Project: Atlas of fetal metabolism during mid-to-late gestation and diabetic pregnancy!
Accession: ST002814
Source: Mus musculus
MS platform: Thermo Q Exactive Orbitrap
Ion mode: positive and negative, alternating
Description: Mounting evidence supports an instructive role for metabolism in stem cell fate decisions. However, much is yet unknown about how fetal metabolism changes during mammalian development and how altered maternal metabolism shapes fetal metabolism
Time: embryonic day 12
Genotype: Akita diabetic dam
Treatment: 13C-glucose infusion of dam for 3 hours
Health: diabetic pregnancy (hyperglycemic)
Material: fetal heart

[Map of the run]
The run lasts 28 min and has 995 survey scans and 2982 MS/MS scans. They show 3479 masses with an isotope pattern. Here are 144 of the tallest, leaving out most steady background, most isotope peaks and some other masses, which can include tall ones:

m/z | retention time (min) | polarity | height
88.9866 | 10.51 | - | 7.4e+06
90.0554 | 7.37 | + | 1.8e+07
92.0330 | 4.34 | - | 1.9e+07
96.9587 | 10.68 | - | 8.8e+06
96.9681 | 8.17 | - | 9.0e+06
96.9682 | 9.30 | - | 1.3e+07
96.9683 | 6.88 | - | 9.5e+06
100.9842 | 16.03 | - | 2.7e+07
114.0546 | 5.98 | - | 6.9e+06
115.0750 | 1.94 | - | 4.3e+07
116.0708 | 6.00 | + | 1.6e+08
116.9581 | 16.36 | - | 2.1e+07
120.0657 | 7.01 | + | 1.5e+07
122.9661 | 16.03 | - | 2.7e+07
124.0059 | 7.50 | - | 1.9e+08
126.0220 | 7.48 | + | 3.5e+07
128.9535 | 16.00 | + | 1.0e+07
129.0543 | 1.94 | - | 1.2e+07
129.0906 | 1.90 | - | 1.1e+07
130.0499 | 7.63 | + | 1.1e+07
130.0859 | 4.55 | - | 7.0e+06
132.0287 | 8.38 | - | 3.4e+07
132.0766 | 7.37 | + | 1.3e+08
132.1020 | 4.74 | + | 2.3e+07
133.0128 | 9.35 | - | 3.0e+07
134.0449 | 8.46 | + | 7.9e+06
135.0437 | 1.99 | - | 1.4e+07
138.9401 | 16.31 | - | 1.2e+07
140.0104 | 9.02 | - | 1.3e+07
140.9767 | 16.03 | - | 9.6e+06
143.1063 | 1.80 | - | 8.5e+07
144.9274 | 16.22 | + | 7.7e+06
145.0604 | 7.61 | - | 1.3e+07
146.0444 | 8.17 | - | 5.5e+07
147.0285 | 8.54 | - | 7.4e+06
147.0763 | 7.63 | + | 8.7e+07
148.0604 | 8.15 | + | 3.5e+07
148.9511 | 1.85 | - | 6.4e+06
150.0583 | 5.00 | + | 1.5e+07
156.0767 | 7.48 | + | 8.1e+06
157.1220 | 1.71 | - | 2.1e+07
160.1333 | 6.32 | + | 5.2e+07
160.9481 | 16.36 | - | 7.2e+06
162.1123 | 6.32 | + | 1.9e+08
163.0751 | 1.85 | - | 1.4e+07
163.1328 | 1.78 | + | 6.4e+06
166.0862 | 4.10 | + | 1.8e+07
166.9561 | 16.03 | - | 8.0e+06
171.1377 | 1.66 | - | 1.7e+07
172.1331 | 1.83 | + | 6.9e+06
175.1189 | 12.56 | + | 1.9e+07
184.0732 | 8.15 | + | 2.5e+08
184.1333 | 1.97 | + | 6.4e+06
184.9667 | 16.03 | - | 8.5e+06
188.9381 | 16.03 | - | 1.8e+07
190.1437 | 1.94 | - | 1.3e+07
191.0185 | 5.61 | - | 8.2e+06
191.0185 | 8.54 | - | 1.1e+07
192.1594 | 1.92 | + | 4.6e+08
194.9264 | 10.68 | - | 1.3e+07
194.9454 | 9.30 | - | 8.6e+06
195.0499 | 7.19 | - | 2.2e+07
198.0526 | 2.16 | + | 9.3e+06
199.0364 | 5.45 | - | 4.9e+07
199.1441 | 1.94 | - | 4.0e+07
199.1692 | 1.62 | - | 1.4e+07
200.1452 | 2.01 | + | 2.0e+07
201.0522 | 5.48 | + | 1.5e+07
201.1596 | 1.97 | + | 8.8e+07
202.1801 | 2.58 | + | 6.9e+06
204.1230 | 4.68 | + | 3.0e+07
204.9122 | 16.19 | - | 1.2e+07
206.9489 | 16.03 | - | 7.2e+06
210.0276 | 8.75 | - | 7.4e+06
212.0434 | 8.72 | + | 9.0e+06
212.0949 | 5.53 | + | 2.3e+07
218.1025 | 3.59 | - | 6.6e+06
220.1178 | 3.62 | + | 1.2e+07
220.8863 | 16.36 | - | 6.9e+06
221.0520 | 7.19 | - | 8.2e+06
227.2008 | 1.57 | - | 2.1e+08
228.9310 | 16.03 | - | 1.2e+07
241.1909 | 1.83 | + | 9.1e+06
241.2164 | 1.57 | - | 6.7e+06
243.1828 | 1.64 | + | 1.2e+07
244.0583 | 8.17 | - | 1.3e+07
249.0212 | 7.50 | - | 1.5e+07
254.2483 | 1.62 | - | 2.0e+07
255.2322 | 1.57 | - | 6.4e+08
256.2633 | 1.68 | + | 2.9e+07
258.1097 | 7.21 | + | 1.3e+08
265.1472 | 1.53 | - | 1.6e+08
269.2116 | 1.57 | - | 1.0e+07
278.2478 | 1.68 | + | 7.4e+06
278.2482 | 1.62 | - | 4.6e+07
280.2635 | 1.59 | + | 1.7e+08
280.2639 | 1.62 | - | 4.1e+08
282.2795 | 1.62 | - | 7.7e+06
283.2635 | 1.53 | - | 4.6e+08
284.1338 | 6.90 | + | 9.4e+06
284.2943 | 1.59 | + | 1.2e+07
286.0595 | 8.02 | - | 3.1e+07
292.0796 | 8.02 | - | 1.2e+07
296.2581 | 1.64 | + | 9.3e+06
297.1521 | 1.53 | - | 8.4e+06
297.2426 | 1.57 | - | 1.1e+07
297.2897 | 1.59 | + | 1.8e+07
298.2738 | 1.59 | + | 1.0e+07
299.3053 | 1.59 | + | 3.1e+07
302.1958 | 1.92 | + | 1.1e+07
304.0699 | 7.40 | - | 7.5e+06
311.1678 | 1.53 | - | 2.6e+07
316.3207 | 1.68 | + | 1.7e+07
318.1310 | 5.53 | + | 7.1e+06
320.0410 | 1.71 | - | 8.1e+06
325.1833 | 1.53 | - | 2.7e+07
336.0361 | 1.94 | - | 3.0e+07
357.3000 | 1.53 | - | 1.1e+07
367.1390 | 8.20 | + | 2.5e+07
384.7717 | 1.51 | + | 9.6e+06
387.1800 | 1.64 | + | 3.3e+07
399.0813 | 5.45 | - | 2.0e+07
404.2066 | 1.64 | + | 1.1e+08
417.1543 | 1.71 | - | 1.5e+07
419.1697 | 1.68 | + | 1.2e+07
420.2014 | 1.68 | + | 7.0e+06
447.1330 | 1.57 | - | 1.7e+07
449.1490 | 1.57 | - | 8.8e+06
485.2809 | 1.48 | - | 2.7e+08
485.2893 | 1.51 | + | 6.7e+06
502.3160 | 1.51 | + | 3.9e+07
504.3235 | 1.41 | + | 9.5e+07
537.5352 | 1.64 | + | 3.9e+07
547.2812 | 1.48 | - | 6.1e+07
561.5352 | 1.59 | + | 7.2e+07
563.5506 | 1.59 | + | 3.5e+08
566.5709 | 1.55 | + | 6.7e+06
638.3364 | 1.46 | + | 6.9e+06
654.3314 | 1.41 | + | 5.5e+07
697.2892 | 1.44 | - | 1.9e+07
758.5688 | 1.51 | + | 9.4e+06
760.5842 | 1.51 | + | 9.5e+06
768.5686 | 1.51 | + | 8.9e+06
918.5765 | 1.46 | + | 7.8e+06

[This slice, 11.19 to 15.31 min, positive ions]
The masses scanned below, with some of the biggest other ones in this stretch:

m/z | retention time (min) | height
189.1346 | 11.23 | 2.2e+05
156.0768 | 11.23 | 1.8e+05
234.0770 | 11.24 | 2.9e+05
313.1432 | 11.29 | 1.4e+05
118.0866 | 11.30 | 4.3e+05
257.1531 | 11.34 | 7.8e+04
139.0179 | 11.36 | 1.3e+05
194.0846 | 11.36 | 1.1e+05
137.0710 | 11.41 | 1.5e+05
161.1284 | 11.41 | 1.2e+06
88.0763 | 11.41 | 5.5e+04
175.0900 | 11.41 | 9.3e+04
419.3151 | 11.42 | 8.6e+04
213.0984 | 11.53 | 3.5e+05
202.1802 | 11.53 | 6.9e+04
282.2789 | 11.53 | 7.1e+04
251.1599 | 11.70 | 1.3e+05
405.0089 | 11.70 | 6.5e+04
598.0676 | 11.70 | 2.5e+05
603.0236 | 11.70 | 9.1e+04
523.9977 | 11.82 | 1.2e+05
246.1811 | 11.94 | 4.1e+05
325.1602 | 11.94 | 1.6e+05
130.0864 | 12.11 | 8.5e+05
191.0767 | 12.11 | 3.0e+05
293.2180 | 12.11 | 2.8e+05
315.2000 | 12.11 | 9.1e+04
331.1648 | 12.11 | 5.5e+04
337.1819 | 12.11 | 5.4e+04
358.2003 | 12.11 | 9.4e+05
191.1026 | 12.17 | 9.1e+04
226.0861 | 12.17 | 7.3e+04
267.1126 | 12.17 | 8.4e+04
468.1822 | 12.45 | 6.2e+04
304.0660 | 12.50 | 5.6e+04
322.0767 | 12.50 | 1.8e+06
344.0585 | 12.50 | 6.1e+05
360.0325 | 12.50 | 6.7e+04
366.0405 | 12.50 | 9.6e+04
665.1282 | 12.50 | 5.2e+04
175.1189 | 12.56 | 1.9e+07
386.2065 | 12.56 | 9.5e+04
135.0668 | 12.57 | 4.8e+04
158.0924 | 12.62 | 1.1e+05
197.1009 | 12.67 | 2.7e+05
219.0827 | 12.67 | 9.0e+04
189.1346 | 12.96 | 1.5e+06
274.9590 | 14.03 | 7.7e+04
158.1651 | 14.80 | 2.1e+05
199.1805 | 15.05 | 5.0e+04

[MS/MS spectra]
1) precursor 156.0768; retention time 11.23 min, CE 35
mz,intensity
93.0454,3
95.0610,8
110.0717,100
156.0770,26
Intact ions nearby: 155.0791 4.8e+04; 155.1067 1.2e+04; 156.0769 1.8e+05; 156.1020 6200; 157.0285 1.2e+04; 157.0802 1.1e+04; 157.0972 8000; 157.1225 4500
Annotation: Likely histidine, NC(Cc1c[nH]cn1)C(=O)O (C6H9N3O2, [M+H]+).
Candidates for C6H9N3O2 [M+H]+, with the chance of each: histidine, NC(Cc1c[nH]cn1)C(=O)O (0.90) | something else (0.10)
Peaks: m/z 156.0770 C6H10N3O2+ precursor | m/z 110.0717 C5H8N3+ histidine immonium | m/z 95.0610 C5H7N2+

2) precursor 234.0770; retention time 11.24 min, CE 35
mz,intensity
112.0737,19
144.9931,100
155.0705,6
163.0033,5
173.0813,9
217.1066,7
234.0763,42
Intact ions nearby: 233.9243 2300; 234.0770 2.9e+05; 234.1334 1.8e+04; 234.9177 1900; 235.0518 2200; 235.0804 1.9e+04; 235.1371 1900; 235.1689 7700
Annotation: Tentatively C[N+](C)(CCO)CCCS(=O)(=O)[O-] (C7H17NO4S, [M+Na]+).
Candidates for C7H17NO4S [M+Na]+, with the chance of each: C[N+](C)(CCO)CCCS(=O)(=O)[O-] (0.59) | something else (0.41)
Peaks: m/z 234.0763 C7H17NNaO4S+ precursor | m/z 163.0033 C3H8NaO4S+ | m/z 144.9931 C3H6NaO3S+ | m/z 112.0737 C4H11NNaO+

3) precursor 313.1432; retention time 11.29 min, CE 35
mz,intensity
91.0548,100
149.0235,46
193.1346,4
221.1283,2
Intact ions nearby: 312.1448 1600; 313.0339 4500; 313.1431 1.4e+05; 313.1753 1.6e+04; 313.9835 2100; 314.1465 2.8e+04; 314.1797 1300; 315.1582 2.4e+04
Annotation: [M+H]+ of C19H20O4; probably Benzyl butyl phthalate, CCCCOC(=O)c1ccccc1C(=O)OCc1ccccc1 or a near isomer. Likely class: Benzene and substituted derivatives.
Peaks: m/z 149.0235 C8H5O3+ | m/z 91.0548 C7H7+

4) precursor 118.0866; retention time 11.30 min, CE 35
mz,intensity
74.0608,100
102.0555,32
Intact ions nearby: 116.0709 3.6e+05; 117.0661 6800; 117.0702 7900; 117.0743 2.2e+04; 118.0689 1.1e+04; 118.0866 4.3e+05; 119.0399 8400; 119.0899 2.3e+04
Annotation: Ion formula C5H12NO2+; adduct and structure open.
Peaks: m/z 102.0555 C4H8NO2+ | m/z 74.0608 C3H8NO+

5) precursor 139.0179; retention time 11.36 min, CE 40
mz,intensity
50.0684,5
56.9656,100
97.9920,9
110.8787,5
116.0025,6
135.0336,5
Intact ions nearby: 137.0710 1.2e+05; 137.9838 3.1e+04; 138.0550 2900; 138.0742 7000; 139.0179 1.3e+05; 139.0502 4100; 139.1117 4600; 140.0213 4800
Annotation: Reads as calcium adduct ion (CaC4H7N2O+). A better scan would help confirm this.

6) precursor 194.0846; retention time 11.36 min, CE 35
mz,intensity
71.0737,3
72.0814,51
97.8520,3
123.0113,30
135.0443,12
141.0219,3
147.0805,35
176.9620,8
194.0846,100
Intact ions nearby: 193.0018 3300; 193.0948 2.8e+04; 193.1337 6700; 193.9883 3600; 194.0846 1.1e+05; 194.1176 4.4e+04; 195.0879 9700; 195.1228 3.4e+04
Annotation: Best ion formula, uncertain: C7H16NO3S+.
Peaks: m/z 194.0846 C7H16NO3S+ precursor | m/z 123.0113 C3H7O3S+ | m/z 72.0814 C4H10N+

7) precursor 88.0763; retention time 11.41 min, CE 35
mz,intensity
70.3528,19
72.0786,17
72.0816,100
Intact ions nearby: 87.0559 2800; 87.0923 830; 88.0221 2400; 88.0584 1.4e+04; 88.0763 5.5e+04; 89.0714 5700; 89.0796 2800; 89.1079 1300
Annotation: Ion formula C4H10NO+; adduct and structure open. A better scan would help confirm this.

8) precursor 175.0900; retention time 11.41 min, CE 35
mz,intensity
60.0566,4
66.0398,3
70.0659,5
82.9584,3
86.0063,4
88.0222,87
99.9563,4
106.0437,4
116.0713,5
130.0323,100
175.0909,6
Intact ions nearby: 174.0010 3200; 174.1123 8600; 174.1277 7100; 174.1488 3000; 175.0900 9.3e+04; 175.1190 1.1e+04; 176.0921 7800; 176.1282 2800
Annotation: Best ion formula, uncertain: C7H15N2OS+.
Candidates for C7H14N2OS [M+H]+, with the chance of each: N,N-dimethylmorpholine-4-carbothioamide, CN(C)C(=S)N1CCOCC1 (0.22) | something else (0.78)
Peaks: m/z 175.0909 C7H15N2OS+ precursor | m/z 130.0323 C5H8NOS+ | m/z 88.0222 C3H6NS+ | m/z 86.0063 C3H4NS+ | m/z 70.0659 C4H8N+

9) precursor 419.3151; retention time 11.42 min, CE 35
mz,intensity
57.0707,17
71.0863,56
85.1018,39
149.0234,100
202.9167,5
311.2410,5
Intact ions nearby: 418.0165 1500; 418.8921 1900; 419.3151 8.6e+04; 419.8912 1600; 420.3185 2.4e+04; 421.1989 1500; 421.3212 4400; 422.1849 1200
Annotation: Ranked ion formulas (unconfirmed): C26H43O4+, score 0.87. Assuming C26H43O4+: assigned product ions: 149.0234 C8H5O3+, 85.1018 C6H13+, 71.0863 C5H11+, 57.0707 C4H9+. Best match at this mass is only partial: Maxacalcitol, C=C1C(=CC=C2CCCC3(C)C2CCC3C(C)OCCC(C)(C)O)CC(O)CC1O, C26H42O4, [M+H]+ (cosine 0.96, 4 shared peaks).

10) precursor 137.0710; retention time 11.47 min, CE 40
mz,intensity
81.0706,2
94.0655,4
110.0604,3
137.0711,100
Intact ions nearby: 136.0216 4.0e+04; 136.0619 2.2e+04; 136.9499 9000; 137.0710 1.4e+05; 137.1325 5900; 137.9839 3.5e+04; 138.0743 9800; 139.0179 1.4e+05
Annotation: Tentatively 1-Methylnicotinamide, C[n+]1cccc(C(N)=O)c1 (C7H9N2O, [M]+). Likely class: Pyridines and derivatives.
Candidates for C7H9N2O [M]+, with the chance of each: 1-Methylnicotinamide, C[n+]1cccc(C(N)=O)c1 (0.59) | something else (0.41)
Peaks: m/z 137.0711 C7H9N2O+ precursor | m/z 110.0604 C6H8NO+ | m/z 94.0655 C6H8N+ | m/z 81.0706 C6H9+

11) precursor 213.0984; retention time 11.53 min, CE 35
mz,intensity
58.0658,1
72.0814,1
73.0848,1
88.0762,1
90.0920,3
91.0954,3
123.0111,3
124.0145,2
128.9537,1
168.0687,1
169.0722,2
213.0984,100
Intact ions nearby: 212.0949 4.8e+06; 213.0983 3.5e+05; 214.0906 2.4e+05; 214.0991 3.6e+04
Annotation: Ion formula C7H18NO4S+; adduct and structure open. The selected precursor is its M+1 isotope peak.

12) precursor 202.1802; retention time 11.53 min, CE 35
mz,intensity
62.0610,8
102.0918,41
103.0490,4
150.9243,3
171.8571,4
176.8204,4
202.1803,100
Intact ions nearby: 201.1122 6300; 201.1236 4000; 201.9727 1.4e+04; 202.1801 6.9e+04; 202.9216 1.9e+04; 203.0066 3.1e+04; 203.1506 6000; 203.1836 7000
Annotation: Likely 4-Hydroxy-1-(2-hydroxyethyl)-2,2,6,6-tetramethylpiperidine, CC1(C)CC(O)CC(C)(C)N1CCO (C11H23NO2, [M+H]+).
Candidates for C11H23NO2 [M+H]+, with the chance of each: 4-Hydroxy-1-(2-hydroxyethyl)-2,2,6,6-tetramethylpiperidine, CC1(C)CC(O)CC(C)(C)N1CCO (0.75) | something else (0.25)
Peaks: m/z 202.1803 C11H24NO2+ precursor | m/z 102.0918 C5H12NO+ | m/z 62.0610 C2H8NO+

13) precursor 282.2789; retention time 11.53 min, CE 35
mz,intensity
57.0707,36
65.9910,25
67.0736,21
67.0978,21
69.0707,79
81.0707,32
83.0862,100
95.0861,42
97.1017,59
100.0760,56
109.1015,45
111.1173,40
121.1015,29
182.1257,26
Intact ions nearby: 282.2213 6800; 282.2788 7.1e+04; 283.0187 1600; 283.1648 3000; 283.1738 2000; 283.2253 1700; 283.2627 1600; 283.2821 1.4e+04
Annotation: Likely formula C18H35NO ([M+H]+, ion C18H36NO+).
Peaks: m/z 121.1015 C9H13+ | m/z 111.1173 C8H15+ | m/z 109.1015 C8H13+ | m/z 100.0760 C5H10NO+ | m/z 97.1017 C7H13+ | m/z 95.0861 C7H11+ | m/z 83.0862 C6H11+ | m/z 81.0707 C6H9+ | m/z 69.0707 C5H9+ | m/z 57.0707 C4H9+

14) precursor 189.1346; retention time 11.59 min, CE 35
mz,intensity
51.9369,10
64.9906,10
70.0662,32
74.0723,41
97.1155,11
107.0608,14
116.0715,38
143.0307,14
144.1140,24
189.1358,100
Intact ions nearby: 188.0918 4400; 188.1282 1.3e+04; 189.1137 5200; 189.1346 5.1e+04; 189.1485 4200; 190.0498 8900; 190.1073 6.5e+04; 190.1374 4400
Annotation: Tentatively Targinine, CNC(=N)NCCCC(N)C(=O)O or a related isomer (C7H16N4O2, [M+H]+).
Candidates for C7H16N4O2 [M+H]+, with the chance of each: Targinine, CNC(=N)NCCCC(N)C(=O)O (0.48) | something else (0.52)
Peaks: m/z 189.1358 C7H17N4O2+ precursor | m/z 144.1140 C6H14N3O+ | m/z 116.0715 C5H10NO2+ | m/z 107.0608 C6H7N2+ | m/z 70.0662 C4H8N+

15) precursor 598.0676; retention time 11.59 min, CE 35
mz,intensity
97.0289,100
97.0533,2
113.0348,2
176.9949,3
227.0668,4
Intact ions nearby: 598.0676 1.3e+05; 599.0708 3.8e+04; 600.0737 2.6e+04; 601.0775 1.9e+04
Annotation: Likely formula C15H22N2O18P2 ([M+NH4]+, ion C15H26N3O18P2+).
Peaks: m/z 97.0289 C5H5O2+

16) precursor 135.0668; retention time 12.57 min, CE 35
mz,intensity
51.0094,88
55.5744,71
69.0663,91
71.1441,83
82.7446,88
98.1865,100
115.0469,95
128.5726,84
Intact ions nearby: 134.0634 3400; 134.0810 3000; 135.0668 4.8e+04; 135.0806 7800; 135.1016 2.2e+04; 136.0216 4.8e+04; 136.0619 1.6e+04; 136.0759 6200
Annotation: Best ion formula, uncertain: C6H7N4+. Much of the strong signal is not assigned to this ion.

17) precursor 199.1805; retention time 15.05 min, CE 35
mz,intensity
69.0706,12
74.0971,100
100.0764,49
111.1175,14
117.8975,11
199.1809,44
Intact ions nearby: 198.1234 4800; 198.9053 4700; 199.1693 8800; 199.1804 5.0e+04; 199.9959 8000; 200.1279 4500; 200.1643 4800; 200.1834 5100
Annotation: Likely formula C11H22N2O ([M+H]+, ion C11H23N2O+).
Candidates for C11H22N2O [M+H]+, with the chance of each: 3-cyclohexyl-1,1-diethylurea, CCN(CC)C(=O)NC1CCCCC1 (0.12) | something else (0.88)
Peaks: m/z 199.1809 C11H23N2O+ precursor | m/z 111.1175 C8H15+ | m/z 100.0764 C5H10NO+ | m/z 74.0971 C4H12N+ | m/z 69.0706 C5H9+

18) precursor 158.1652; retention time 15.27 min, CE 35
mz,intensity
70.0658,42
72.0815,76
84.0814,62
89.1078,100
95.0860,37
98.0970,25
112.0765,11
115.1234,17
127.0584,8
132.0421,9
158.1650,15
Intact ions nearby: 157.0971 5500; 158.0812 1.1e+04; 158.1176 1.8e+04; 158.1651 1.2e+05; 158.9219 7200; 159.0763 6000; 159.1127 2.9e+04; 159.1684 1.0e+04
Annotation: Likely formula C8H19N3 ([M+H]+, ion C8H20N3+).
Candidates for C8H19N3 [M+H]+, with the chance of each: NCC=CCNCCCCN (in silico) (0.20) | something else (0.80)
Peaks: m/z 158.1650 C8H20N3+ precursor | m/z 115.1234 C6H15N2+ | m/z 98.0970 C6H12N+ | m/z 89.1078 C4H13N2+ | m/z 84.0814 C5H10N+ | m/z 72.0815 C4H10N+ | m/z 70.0658 C4H8N+

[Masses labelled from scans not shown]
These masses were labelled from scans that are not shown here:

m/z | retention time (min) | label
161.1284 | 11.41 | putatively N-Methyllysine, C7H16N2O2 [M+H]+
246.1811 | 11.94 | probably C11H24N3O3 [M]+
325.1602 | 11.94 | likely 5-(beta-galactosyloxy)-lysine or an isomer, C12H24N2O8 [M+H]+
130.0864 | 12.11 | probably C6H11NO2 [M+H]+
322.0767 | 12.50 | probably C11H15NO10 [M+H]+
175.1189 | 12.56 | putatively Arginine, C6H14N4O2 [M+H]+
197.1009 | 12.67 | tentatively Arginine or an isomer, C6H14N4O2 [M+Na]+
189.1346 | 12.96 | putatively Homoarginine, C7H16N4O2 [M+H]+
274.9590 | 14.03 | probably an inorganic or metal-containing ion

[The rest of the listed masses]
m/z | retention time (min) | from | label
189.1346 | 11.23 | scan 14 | tentatively Targinine or an isomer, C7H16N4O2 [M+H]+
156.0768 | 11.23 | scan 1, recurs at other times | likely histidine, C6H9N3O2 [M+H]+ (perhaps background, or a peak's tail)
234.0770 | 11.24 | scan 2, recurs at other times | tentatively C[N+](C)(CCO)CCCS(=O)(=O)[O-], C7H17NO4S [M+Na]+, usually a lab contaminant (perhaps background, or a peak's tail)
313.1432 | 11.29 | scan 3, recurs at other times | likely Benzyl butyl phthalate or an isomer, C19H20O4 [M+H]+, usually a lab contaminant (perhaps background, or a peak's tail)
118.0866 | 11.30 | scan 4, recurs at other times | C5H12NO2+ (perhaps background, or a peak's tail)
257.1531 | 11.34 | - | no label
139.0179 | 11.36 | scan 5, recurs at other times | probably a calcium adduct ion (perhaps background, or a peak's tail)
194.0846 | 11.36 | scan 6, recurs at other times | tentatively C7H16NO3S+ (perhaps background, or a peak's tail)
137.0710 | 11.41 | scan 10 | tentatively 1-Methylnicotinamide, C7H9N2O [M]+
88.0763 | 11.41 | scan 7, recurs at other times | probably C4H10NO+ (perhaps background, or a peak's tail)
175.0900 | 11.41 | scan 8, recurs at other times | tentatively C7H15N2OS+ (perhaps background, or a peak's tail)
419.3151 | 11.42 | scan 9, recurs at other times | no label (perhaps background, or a peak's tail)
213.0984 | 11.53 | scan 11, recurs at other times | perhaps an isotope peak of C7H18NO4S+ (perhaps background, or a peak's tail)
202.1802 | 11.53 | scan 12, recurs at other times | likely 4-Hydroxy-1-(2-hydroxyethyl)-2,2,6,6-tetramethylpiperidine, C11H23NO2 [M+H]+, usually a lab contaminant (perhaps background, or a peak's tail)
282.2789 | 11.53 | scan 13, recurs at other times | probably C18H35NO [M+H]+ (perhaps background, or a peak's tail)
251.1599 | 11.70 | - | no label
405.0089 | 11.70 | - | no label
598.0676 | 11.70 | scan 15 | probably C15H22N2O18P2 [M+NH4]+
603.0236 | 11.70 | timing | probably [M+Na]+ of the molecule that gives 598.0676 (C15H22N2O18P2)
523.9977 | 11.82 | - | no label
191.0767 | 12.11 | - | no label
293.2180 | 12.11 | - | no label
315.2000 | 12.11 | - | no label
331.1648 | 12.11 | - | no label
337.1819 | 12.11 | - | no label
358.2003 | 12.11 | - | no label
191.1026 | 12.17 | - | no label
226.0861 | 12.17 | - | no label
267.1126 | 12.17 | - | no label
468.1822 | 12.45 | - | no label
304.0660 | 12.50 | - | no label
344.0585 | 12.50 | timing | probably [M+Na]+ of the molecule that gives 322.0767 (C11H15NO10)
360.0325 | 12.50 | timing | probably [M+K]+ of the molecule that gives 322.0767 (C11H15NO10)
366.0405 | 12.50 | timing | probably [M+2Na-H]+ of the molecule that gives 322.0767 (C11H15NO10)
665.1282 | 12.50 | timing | probably [2M+Na]+ of the molecule that gives 322.0767 (C11H15NO10)
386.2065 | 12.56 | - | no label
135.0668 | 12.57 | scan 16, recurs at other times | tentatively C6H7N4+ (the spectrum may be mixed) (perhaps background, or a peak's tail)
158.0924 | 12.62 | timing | probably [M+H-NH3]+ of the molecule that gives 175.1189 (putatively Arginine)
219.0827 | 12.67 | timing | probably [M+2Na-H]+ of the molecule that gives 197.1009 (tentatively Arginine or an isomer)
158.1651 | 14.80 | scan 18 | probably C8H19N3 [M+H]+
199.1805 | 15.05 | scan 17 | probably C11H22N2O [M+H]+

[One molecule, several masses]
- At 11.70 min, 2 masses probably come from one molecule, C15H22N2O18P2: 598.0676 [M+NH4]+ and 603.0236 [M+Na]+.
- At 12.50 min, 5 masses probably come from one molecule, C11H15NO10: 322.0767 [M+H]+, 344.0585 [M+Na]+, 360.0325 [M+K]+, 366.0405 [M+2Na-H]+ and 665.1282 [2M+Na]+.
- At 12.56 min, 2 masses probably come from one molecule, putatively Arginine (C6H14N4O2): 175.1189 [M+H]+ and 158.0924 [M+H-NH3]+.
- At 12.67 min, 2 masses probably come from one molecule, tentatively Arginine or an isomer (C6H14N4O2): 197.1009 [M+Na]+ and 219.0827 [M+2Na-H]+.